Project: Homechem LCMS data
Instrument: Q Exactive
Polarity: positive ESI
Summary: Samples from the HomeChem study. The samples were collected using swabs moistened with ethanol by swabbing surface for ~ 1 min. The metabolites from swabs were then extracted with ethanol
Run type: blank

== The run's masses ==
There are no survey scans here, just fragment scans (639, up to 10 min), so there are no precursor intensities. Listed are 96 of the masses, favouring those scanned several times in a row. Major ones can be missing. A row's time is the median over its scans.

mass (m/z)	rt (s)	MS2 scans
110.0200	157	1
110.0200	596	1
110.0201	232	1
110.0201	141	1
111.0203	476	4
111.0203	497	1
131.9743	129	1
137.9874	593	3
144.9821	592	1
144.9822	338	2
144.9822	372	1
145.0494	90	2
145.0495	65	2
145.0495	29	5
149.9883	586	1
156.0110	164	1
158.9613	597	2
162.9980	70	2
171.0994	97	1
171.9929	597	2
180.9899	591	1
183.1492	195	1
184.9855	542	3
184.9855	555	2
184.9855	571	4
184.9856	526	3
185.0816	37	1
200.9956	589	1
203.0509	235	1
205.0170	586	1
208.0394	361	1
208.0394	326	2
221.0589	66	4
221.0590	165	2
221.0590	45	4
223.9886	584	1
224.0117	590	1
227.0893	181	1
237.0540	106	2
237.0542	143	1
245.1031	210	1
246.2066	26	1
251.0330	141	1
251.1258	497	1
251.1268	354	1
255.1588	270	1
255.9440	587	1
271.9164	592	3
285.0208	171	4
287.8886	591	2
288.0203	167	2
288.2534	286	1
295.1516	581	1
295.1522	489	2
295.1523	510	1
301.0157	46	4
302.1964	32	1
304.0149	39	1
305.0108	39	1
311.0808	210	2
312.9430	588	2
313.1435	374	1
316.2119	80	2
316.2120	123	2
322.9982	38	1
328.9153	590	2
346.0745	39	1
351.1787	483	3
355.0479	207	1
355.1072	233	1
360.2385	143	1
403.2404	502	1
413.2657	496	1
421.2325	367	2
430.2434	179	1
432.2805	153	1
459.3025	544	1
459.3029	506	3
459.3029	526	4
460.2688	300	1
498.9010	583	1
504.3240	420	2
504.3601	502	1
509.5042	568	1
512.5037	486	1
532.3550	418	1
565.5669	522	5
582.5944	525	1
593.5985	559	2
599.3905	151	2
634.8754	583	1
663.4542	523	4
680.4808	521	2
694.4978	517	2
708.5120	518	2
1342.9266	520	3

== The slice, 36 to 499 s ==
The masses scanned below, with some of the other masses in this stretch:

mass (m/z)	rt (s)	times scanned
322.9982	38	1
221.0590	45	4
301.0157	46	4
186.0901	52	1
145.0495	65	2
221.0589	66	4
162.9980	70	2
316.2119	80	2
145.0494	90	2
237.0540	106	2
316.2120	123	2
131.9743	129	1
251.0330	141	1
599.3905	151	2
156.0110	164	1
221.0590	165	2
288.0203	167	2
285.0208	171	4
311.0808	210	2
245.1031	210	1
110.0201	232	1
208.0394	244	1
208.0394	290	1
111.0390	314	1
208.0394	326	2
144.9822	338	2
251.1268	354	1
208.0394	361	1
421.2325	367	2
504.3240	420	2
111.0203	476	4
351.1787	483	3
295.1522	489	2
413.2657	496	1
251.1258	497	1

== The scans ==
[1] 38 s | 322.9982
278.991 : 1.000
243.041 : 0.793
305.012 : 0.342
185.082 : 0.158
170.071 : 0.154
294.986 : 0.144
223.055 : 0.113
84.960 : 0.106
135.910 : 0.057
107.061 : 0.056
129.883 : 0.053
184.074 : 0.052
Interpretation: Losses from the precursor: SO3 to 243.041. Formula: undetermined. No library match.

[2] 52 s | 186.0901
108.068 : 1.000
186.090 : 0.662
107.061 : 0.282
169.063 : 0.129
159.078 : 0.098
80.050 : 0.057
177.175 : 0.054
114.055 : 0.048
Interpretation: Losses from the precursor: NH3 to 169.063. Formula: undetermined. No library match.

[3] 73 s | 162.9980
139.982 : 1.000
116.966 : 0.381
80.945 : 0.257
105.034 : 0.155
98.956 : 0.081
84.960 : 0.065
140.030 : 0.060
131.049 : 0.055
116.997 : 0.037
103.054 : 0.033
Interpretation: Likely inorganic or metal-containing ion. Confidence 0.80.

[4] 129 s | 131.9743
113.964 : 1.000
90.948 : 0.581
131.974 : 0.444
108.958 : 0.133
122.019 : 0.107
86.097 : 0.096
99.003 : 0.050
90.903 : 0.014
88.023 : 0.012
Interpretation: Likely inorganic or metal-containing ion. Confidence 0.80.

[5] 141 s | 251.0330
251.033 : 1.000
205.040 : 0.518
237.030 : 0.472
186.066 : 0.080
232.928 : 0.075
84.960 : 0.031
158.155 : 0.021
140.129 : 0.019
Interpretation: Ion C10H8ClN4O2+, likely [M+H]+ of C10H7ClN4O2; structure open.

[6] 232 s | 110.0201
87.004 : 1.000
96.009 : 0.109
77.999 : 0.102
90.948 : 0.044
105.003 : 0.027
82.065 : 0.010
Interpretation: Likely inorganic or metal-containing ion. Confidence 0.92.

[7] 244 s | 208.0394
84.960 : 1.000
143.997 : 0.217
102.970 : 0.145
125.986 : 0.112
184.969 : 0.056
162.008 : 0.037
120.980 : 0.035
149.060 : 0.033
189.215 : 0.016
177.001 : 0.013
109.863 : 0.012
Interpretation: Likely calcium adduct ion: CaC7H10N3O2+. Confidence 0.80.

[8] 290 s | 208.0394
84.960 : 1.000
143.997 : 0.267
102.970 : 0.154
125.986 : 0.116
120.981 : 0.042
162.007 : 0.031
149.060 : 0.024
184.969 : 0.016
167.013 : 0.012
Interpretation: Likely calcium adduct ion: CaC7H10N3O2+. Confidence 0.80.

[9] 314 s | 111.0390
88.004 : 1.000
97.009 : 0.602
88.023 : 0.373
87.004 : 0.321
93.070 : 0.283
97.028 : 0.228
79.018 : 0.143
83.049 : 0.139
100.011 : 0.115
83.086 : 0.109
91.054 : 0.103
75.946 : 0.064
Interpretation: Formula: undetermined. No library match.

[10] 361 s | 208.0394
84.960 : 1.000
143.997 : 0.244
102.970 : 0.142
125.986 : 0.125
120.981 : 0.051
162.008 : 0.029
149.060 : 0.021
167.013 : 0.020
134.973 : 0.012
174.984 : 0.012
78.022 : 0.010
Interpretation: Likely calcium adduct ion: CaC7H10N3O2+. Confidence 0.80.

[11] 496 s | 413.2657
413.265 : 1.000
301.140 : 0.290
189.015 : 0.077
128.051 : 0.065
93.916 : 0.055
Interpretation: [M+Na]+ of C24H38O4; a weak lead is Dioctyl Phthalate, CCCCCCCCOC(=O)c1ccccc1C(=O)OCCCCCCCC or something close to it. Confidence 0.53. Likely class: Benzene and substituted derivatives.
Possible structures for C24H38O4 [M+Na]+ (probability):
  Dioctyl Phthalate, CCCCCCCCOC(=O)c1ccccc1C(=O)OCCCCCCCC (0.48)
  Diisooctyl phthalate, CC(C)CCCCCOC(=O)c1ccccc1C(=O)OCCCCCC(C)C (0.17)
  CCCCCCC(C)OC(=O)c1ccccc1C(=O)OC(C)CCCCCC (0.04)
  other (0.31)
Assigned peaks:
  m/z 189.015 C8H6NaO4+
  m/z 301.140 C16H22NaO4+
  m/z 413.265 C24H38NaO4+ (precursor)

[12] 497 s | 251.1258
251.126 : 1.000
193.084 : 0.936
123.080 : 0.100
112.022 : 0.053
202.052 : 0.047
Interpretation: Tentative composition C12H20NaO4+. Confidence 0.88.
Assigned peaks:
  m/z 123.080 C8H11O+
  m/z 193.084 C9H14NaO3+ (C3H6O lost)
  m/z 251.126 C12H20NaO4+ (precursor)

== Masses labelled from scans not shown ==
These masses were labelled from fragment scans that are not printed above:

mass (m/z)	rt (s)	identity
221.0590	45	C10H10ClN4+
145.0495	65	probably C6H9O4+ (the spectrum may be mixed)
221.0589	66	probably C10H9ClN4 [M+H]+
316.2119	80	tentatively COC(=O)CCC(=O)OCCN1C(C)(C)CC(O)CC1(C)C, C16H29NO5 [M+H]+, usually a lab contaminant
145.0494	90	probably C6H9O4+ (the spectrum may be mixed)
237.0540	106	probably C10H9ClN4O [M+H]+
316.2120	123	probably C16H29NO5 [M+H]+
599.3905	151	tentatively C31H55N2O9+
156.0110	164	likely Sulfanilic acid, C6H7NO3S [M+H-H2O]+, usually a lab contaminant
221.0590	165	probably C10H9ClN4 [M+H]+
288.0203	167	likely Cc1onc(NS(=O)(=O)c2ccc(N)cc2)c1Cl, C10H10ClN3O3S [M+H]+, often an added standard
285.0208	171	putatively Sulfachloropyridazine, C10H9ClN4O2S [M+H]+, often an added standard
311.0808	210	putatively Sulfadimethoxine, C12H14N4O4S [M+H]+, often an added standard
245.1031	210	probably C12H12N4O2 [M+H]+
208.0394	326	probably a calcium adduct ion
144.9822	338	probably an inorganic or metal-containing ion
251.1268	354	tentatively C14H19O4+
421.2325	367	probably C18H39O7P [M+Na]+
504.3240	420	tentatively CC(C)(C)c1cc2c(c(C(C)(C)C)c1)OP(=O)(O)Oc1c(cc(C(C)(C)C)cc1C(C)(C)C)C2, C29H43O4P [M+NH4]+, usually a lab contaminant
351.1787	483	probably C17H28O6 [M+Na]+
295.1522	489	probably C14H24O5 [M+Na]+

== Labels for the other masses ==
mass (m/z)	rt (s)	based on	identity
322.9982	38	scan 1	unassigned
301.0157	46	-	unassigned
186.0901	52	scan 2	unassigned
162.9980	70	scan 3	probably an inorganic or metal-containing ion
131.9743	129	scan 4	probably an inorganic or metal-containing ion
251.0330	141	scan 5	probably C10H7ClN4O2 [M+H]+
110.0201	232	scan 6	probably an inorganic or metal-containing ion
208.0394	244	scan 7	probably a calcium adduct ion
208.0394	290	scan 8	probably a calcium adduct ion
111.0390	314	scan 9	unassigned
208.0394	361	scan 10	probably a calcium adduct ion
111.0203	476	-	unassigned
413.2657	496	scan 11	tentatively Dioctyl Phthalate or an isomer, C24H38O4 [M+Na]+, usually a lab contaminant
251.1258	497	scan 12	tentatively C12H20NaO4+